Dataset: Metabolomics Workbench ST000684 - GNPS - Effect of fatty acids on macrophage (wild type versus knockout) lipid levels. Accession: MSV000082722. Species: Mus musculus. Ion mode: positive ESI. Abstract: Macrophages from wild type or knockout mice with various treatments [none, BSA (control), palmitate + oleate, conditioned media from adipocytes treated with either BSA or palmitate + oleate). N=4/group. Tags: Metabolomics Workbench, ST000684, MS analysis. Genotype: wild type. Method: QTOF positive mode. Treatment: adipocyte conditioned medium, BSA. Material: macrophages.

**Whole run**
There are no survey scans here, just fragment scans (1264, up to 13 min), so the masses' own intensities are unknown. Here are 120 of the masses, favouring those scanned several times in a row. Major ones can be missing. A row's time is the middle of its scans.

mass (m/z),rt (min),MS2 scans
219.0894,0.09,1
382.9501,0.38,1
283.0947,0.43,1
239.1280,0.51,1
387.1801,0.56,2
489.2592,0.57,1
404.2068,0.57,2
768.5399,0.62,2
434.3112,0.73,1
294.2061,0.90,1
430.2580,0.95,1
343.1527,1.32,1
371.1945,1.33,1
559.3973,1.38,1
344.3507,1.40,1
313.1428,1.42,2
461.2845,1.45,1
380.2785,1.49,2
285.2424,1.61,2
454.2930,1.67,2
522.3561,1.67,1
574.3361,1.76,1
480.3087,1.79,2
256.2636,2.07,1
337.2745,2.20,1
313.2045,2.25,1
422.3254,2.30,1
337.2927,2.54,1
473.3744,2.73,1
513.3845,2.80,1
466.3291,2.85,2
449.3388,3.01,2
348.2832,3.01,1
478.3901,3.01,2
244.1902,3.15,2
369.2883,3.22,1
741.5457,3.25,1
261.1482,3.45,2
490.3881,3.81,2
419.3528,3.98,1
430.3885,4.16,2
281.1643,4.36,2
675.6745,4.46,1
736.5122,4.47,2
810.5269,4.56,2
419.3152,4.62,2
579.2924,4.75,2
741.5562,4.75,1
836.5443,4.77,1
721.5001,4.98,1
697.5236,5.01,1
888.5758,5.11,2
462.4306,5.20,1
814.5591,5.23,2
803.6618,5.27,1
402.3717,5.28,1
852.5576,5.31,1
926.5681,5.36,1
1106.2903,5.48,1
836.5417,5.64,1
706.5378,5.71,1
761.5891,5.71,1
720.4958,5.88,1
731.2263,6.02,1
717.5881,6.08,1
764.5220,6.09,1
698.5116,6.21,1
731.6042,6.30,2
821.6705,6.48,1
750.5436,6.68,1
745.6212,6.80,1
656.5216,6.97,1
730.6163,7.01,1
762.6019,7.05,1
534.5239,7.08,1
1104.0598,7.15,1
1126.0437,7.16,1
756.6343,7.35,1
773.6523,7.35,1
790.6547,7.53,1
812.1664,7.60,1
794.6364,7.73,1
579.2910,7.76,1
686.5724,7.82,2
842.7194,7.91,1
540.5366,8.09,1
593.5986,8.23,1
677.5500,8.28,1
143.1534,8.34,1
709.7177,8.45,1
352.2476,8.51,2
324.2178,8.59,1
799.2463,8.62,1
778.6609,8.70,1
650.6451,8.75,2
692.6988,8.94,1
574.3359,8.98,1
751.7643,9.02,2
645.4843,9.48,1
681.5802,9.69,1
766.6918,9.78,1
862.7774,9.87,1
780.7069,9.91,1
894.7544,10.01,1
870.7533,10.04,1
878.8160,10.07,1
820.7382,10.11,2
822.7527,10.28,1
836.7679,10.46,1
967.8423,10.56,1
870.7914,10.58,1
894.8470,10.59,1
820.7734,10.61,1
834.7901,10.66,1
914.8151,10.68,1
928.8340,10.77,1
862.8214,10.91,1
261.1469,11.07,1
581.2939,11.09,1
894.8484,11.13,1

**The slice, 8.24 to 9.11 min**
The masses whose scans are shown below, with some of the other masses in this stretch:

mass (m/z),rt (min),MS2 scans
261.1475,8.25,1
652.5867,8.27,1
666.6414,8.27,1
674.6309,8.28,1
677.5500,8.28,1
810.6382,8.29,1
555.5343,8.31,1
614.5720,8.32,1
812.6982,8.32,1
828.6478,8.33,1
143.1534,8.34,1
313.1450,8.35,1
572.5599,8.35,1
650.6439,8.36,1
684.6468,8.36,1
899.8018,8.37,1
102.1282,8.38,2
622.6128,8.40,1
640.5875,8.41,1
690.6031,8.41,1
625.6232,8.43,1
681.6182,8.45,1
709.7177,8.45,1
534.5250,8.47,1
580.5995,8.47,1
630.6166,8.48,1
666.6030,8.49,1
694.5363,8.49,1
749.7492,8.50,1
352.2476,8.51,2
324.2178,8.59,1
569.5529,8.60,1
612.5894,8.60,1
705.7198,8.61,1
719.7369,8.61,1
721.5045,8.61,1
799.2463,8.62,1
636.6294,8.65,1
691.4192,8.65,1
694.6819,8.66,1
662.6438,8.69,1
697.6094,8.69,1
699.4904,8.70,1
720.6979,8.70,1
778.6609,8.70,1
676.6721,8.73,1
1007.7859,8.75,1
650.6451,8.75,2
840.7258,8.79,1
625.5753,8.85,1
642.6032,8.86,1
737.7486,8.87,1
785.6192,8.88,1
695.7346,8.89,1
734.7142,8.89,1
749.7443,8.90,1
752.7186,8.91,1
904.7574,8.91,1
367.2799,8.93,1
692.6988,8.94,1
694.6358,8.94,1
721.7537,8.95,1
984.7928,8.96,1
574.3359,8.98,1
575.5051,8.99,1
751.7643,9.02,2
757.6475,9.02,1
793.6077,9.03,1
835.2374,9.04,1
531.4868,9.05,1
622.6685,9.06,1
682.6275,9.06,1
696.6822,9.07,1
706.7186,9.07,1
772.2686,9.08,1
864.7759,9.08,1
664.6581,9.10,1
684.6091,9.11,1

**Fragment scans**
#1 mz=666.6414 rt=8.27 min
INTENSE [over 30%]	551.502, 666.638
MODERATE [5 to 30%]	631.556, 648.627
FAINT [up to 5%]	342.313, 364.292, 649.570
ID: Best ion formula, uncertain: C42H84NO4+.
Annotated peaks:
- 551.502 C35H67O4+
- 648.627 C42H82NO3+
- 666.638 C42H84NO4+ (precursor)

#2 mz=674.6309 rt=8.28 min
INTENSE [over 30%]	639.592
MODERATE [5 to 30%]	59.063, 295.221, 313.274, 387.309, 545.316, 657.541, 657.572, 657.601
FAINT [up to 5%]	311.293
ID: Mass differences fit H2O + NH3 to 639.592. Tentative formulas, best first: C40H84NO6+ 0.59. The first would be C40H80O6 as [M+NH4]+. Under C40H84NO6+: assigned product ions: 657.601 C40H81O6+, 639.592 C40H79O5+, 313.274 C19H37O3+, 311.293 C20H39O2+.

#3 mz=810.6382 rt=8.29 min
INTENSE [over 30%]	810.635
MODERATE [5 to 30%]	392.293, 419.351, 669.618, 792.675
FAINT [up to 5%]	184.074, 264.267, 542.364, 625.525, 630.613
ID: Best ion formula, uncertain: C47H89NO7P+.
Annotated peaks:
- 264.267 C18H34N+
- 419.351 C27H47O3+
- 669.618 C45H81O3+
- 810.635 C47H89NO7P+ (precursor)

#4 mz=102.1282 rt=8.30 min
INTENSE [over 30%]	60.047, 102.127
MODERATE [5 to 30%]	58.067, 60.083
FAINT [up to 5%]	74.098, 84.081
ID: Best ion formula, uncertain: C6H16N+. Some main peaks are unassigned, so the spectrum may be mixed.

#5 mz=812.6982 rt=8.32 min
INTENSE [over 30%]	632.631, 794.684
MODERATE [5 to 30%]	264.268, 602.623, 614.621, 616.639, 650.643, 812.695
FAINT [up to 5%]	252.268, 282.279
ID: Ion formula C48H94NO8+; adduct and structure open. Class: Sphingolipids.
Annotated peaks:
- 264.268 C18H34N+
- 282.279 C18H36NO+
- 602.623 C41H80NO+
- 614.621 C42H80NO+
- 616.639 C42H82NO+
- 632.631 C42H82NO2+
- 650.643 C42H84NO3+
- 794.684 C48H92NO7+
- 812.695 C48H94NO8+ (precursor)

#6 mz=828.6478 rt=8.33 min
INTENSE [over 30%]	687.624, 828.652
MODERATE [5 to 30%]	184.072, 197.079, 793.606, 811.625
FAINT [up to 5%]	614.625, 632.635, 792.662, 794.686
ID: Ion formula C47H91NO8P+; adduct and structure open. Class: Glycerophospholipids.
Annotated peaks:
- 197.079 C10H13O4+
- 632.635 C42H82NO2+
- 687.624 C45H83O4+
- 793.606 C47H86O7P+
- 811.625 C47H88O8P+
- 828.652 C47H91NO8P+ (precursor)

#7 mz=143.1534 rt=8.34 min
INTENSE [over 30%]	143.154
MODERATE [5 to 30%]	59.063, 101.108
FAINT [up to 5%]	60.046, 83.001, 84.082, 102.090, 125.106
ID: C8H19N2+; most likely C8H18N2 as [M+H]+. No structure assigned. Class: Organonitrogen compounds.
Ranked candidates for C8H18N2 [M+H]+:
- 0.06 N,N'-di(propan-2-yl)ethene-1,2-diamine, CC(C)NC=CNC(C)C
- 0.06 N,N'-di(propan-2-yl)ethanimidamide, CC(=NC(C)C)NC(C)C
- 0.88 none of these
Annotated peaks:
- 84.082 C5H10N+
- 101.108 C5H13N2+
- 143.154 C8H19N2+ (precursor)

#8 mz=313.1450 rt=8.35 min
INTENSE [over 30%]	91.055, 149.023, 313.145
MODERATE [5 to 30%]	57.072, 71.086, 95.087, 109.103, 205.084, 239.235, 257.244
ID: Small ions: 91.055 C7H7+, 71.086 C5H11+. Tentative formulas, best first: C19H21O4+ 0.17.

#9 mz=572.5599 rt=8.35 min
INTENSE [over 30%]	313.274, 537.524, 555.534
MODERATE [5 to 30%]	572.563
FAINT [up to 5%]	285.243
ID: Best ion formula, uncertain: C35H74NO4+.
Annotated peaks:
- 313.274 C19H37O3+
- 537.524 C35H69O3+
- 555.534 C35H71O4+
- 572.563 C35H74NO4+ (precursor)

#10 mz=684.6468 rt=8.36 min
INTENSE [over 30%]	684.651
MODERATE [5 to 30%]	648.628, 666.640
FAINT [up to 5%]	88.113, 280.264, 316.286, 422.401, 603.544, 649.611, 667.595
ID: A weak lead: Cer 42:0;O4, C42H85NO5, [M+H]+.
Annotated peaks:
- 88.113 C5H14N+
- 280.264 C18H34NO+
- 316.286 C18H38NO3+
- 648.628 C42H82NO3+
- 649.611 C42H81O4+
- 666.640 C42H84NO4+
- 684.651 C42H86NO5+ (precursor)

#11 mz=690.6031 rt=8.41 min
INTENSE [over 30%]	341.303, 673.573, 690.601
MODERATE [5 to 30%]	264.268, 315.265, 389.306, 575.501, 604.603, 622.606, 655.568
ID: Ion formula C43H80NO5+; adduct and structure open. Class: Glycerolipids.
Annotated peaks:
- 264.268 C18H34N+
- 341.303 C21H41O3+
- 389.306 C25H41O3+
- 575.501 C37H67O4+
- 604.603 C40H78NO2+
- 655.568 C43H75O4+
- 673.573 C43H77O5+
- 690.601 C43H80NO5+ (precursor)

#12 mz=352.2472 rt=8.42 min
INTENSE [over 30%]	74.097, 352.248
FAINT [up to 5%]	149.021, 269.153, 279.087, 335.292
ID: Ion formula C20H34NO4+; adduct and structure open. This scan alone may not settle the call.
Annotated peaks:
- 74.097 C4H12N+
- 352.248 C20H34NO4+ (precursor)

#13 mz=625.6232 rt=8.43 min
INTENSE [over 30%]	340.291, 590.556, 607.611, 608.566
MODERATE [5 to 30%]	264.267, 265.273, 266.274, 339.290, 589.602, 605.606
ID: Mass differences fit H2O to 607.611, 2 H2O to 589.602.

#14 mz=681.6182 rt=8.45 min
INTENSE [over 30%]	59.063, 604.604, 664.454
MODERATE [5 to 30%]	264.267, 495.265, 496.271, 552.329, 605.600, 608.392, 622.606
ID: Best ion formula, uncertain: C41H81N2O5+. Another ion of the same compound would help confirm this.

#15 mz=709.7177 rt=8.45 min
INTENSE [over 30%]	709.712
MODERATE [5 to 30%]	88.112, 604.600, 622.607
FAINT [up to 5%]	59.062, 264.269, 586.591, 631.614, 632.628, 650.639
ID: Small ions: 88.112 C5H14N+. Tentative formulas, best first: C45H93N2O3+ 0.19.

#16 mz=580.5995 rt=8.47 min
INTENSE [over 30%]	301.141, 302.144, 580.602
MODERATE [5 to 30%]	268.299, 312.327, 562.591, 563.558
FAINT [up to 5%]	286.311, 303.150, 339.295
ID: C38H78NO2+; most likely C38H77NO2 as [M+H]+. No structure assigned.

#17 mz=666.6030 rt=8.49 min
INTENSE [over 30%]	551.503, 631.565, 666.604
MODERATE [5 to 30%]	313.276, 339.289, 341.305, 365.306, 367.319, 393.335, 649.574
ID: Lipid: DG 38:2 (C41H76O5, [M+NH4]+).
Annotated peaks:
- 339.289 C21H39O3+
- 341.305 C21H41O3+
- 365.306 C23H41O3+
- 367.319 C23H43O3+
- 393.335 C25H45O3+
- 551.503 C35H67O4+
- 631.565 C41H75O4+
- 649.574 C41H77O5+
- 666.604 C41H80NO5+ (precursor)

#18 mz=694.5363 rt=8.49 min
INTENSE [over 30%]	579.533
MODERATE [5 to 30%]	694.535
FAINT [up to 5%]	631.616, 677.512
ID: Ion formula C37H77NO8P+; adduct and structure open.

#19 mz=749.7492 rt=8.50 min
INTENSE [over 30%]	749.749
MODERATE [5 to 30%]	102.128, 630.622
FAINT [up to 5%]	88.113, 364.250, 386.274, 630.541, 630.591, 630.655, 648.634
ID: Small ions: 102.128 C6H16N+, 88.113 C5H14N+. Tentative formulas, best first: C48H97N2O3+ 0.19.

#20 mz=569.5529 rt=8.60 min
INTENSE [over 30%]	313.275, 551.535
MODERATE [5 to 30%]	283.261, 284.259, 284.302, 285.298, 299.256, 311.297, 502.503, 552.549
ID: Tentative formulas, best first: C36H73O4+ 0.35.

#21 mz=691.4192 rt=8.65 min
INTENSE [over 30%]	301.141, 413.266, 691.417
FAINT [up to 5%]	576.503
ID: C40H60NaO8+; most likely C40H60O8 as [M+Na]+. No structure assigned.
Annotated peaks:
- 301.141 C16H22NaO4+
- 691.417 C40H60NaO8+ (precursor)

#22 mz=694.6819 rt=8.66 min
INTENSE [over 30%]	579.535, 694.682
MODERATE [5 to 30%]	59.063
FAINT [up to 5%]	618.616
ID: Reads as inorganic or metal-containing ion.

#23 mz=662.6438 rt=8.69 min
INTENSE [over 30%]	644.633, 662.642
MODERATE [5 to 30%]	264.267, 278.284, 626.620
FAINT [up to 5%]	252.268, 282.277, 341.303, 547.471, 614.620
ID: A weak lead: Cer 43:2;O2, C43H83NO3, [M+H]+.
Annotated peaks:
- 264.267 C18H34N+
- 278.284 C19H36N+
- 626.620 C43H80NO+
- 644.633 C43H82NO2+
- 662.642 C43H84NO3+ (precursor)

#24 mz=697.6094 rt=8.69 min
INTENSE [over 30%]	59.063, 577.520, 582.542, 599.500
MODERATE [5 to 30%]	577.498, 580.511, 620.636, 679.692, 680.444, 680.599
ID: Ion formula C41H81N2O6+; adduct and structure open. Another ion of the same compound would help confirm this.
Annotated peaks:
- 577.520 C37H69O4+
- 580.511 C39H66NO2+
- 582.542 C36H72NO4+
- 599.500 C34H67N2O6+

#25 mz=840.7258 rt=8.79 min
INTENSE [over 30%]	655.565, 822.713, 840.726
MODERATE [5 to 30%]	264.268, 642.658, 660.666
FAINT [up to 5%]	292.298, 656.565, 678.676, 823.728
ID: Ion formula C50H98NO8+; adduct and structure open. Class: Sphingolipids.
Annotated peaks:
- 264.268 C18H34N+
- 660.666 C44H86NO2+
- 822.713 C50H96NO7+
- 840.726 C50H98NO8+ (precursor)

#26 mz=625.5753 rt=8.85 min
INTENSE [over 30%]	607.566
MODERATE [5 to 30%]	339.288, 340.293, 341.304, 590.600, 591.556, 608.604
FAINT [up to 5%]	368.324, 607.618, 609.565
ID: Best ion formula, uncertain: C39H77O5+. Another ion of the same compound would help confirm this.
Annotated peaks:
- 339.288 C21H39O3+
- 341.304 C21H41O3+
- 607.566 C39H75O4+

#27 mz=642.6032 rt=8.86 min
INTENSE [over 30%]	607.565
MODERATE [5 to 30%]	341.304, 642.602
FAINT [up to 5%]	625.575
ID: Best ion formula, uncertain: C39H80NO5+.
Annotated peaks:
- 341.304 C21H41O3+
- 607.565 C39H75O4+
- 642.602 C39H80NO5+ (precursor)

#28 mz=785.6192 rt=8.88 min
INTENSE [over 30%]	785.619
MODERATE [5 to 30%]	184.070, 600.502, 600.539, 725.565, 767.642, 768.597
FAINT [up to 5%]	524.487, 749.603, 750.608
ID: Best ion formula, uncertain: C44H86N2O7P+. This scan alone may not settle the call.

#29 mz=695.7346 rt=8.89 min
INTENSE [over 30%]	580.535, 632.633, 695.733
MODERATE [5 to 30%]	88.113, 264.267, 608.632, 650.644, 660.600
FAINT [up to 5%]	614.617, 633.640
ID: Reads as inorganic or metal-containing ion.

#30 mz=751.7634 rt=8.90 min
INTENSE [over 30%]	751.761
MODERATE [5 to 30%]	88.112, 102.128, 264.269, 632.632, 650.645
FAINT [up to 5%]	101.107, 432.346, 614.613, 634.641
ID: Small ions: 102.128 C6H16N+, 101.107 C5H13N2+, 88.112 C5H14N+. Tentative formulas, best first: C48H99N2O3+ 0.11.

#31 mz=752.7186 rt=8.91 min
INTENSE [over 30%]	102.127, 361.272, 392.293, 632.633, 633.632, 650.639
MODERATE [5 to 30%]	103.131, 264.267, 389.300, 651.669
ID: Small ions: 102.127 C6H16N+.

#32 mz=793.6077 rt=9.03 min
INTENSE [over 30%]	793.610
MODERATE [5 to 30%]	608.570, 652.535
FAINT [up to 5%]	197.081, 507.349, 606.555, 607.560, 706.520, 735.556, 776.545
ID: No annotation.

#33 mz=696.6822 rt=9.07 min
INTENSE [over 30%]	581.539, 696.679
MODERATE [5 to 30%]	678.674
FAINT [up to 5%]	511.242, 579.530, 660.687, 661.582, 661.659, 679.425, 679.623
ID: Mass differences fit H2O to 678.674. Tentative formulas, best first: C44H90NO4+ 0.82. The first would be C44H89NO4 as [M+H]+.

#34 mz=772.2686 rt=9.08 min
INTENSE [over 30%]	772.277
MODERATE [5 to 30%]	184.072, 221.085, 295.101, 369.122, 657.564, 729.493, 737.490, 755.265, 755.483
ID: Reads as siloxane background ion. This scan alone may not settle the call.

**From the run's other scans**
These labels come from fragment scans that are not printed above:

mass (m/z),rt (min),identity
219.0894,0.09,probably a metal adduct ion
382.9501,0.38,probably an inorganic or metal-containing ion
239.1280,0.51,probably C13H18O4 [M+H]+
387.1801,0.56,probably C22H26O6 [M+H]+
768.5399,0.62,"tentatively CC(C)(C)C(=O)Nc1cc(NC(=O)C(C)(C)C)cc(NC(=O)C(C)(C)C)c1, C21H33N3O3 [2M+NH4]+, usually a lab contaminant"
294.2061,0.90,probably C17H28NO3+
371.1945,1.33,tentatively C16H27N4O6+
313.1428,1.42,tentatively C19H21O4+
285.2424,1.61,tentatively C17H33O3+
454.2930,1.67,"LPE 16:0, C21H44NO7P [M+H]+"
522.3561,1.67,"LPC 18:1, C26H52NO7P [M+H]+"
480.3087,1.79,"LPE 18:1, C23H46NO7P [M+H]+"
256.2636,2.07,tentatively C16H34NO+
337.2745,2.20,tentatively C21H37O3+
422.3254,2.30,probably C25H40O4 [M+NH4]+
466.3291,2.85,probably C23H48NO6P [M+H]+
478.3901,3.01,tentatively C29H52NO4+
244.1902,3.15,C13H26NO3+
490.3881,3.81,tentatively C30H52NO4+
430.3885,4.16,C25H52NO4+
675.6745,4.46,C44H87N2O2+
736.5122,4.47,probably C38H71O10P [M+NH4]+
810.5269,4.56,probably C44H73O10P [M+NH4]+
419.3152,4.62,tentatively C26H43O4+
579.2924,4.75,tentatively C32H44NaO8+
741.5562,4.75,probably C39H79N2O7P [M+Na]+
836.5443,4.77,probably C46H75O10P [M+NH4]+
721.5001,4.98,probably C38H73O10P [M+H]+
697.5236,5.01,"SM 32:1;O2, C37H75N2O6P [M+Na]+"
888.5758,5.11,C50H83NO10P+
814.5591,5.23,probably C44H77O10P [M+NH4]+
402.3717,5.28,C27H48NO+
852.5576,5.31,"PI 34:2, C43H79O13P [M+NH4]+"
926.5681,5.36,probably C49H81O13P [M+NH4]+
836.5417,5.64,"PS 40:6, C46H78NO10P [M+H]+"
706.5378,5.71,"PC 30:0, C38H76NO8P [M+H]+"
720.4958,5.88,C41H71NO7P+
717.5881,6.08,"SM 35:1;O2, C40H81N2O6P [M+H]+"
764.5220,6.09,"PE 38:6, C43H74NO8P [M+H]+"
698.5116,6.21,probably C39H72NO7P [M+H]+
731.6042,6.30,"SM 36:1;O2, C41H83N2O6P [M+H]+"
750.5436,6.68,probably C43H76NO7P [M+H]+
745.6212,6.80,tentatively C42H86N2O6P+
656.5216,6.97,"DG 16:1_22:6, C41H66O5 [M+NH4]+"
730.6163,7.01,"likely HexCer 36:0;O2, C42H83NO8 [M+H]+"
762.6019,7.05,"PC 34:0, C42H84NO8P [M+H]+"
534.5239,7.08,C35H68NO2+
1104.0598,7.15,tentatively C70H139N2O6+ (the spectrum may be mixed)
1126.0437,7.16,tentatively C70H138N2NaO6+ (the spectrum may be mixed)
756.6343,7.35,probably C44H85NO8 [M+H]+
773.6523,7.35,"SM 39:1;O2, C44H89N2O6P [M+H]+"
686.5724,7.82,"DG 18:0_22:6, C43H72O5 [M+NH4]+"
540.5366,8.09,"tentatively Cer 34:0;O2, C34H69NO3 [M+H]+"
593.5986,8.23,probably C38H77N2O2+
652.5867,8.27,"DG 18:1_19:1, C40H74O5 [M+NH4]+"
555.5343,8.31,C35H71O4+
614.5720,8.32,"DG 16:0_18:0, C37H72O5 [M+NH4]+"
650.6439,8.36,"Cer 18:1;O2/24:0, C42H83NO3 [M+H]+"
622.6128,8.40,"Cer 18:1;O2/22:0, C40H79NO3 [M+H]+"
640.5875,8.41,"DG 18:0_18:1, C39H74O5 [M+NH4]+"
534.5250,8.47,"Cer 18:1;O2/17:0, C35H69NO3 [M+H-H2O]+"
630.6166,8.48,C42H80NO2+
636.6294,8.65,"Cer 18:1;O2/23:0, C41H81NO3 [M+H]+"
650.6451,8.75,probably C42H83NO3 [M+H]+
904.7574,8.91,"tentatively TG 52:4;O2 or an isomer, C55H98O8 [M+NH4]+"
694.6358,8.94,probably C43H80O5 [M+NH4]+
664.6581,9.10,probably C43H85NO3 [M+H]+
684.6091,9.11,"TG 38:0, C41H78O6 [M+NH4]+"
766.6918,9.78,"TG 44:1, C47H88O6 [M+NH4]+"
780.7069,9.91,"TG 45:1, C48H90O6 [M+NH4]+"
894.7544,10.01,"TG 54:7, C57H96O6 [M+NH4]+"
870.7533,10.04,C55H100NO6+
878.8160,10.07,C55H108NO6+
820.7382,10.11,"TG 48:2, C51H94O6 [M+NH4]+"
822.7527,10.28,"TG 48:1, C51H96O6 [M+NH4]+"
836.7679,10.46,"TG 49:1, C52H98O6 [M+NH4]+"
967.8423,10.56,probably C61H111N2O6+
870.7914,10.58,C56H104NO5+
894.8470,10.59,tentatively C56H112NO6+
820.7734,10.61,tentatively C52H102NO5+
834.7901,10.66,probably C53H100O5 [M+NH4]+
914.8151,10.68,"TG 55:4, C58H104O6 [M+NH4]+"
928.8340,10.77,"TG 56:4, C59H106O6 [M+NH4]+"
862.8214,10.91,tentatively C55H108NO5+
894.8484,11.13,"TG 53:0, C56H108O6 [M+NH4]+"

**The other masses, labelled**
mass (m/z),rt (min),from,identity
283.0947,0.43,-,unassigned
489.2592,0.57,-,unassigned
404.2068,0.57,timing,probably [M+NH4]+ of the molecule that gives 387.1801 (C22H26O6)
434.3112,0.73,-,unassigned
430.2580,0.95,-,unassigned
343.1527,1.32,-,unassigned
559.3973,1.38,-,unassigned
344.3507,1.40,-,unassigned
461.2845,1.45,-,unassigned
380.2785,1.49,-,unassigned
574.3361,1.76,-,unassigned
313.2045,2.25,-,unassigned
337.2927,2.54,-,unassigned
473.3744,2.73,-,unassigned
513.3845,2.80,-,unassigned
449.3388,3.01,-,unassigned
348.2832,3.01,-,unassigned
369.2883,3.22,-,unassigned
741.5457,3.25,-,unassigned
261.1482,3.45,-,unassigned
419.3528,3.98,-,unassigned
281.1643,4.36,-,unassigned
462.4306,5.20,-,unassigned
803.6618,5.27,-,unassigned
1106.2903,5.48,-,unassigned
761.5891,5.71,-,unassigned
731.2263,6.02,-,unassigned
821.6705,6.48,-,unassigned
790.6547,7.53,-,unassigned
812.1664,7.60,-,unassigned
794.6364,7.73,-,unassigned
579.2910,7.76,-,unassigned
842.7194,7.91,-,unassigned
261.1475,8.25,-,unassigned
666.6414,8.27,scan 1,tentatively C42H84NO4+
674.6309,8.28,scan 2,unassigned
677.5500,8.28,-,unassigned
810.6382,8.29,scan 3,tentatively C47H89NO7P+
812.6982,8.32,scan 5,C48H94NO8+
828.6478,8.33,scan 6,C47H91NO8P+
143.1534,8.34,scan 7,probably C8H18N2 [M+H]+
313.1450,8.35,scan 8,unassigned
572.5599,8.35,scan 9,tentatively C35H74NO4+
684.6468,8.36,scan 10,"tentatively Cer 42:0;O4, C42H85NO5 [M+H]+"
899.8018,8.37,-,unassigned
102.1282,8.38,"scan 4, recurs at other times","tentatively C6H16N+ (the spectrum may be mixed) (perhaps background, or a peak's tail)"
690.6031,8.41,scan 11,C43H80NO5+
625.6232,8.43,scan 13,unassigned
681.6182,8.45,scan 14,tentatively C41H81N2O5+
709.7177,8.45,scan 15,unassigned
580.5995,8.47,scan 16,probably C38H77NO2 [M+H]+
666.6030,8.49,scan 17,"DG 38:2, C41H76O5 [M+NH4]+"
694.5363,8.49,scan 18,probably C37H77NO8P+
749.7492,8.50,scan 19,unassigned
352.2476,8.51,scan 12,probably C20H34NO4+
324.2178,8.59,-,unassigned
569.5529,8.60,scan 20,unassigned
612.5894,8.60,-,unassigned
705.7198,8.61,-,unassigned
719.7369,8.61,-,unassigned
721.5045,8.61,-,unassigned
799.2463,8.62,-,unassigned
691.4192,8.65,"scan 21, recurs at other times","probably C40H60O8 [M+Na]+ (perhaps background, or a peak's tail)"
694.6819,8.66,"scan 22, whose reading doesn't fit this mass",unassigned
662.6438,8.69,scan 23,"tentatively Cer 43:2;O2, C43H83NO3 [M+H]+"
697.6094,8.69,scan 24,probably C41H81N2O6+
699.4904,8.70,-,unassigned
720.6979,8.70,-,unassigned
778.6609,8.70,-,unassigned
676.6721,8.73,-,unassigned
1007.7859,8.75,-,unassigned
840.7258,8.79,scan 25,C50H98NO8+
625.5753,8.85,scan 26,tentatively C39H77O5+
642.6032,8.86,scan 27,tentatively C39H80NO5+
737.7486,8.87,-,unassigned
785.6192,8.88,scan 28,tentatively C44H86N2O7P+
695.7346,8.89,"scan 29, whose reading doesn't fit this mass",unassigned
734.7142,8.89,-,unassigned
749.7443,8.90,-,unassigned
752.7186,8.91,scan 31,unassigned
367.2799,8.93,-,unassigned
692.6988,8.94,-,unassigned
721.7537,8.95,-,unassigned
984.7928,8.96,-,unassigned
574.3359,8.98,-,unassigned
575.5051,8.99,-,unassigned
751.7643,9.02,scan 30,unassigned
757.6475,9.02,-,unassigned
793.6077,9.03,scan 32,unassigned
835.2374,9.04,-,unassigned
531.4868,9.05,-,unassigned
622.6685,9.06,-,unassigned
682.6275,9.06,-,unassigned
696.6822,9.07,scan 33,unassigned
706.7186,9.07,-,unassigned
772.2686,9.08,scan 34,probably a siloxane background ion
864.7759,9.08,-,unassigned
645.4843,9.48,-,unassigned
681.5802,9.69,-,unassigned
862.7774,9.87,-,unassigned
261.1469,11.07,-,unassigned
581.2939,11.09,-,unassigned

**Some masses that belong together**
- At 0.56 min, 2 masses probably come from one molecule, C22H26O6: 387.1801 [M+H]+ and 404.2068 [M+NH4]+.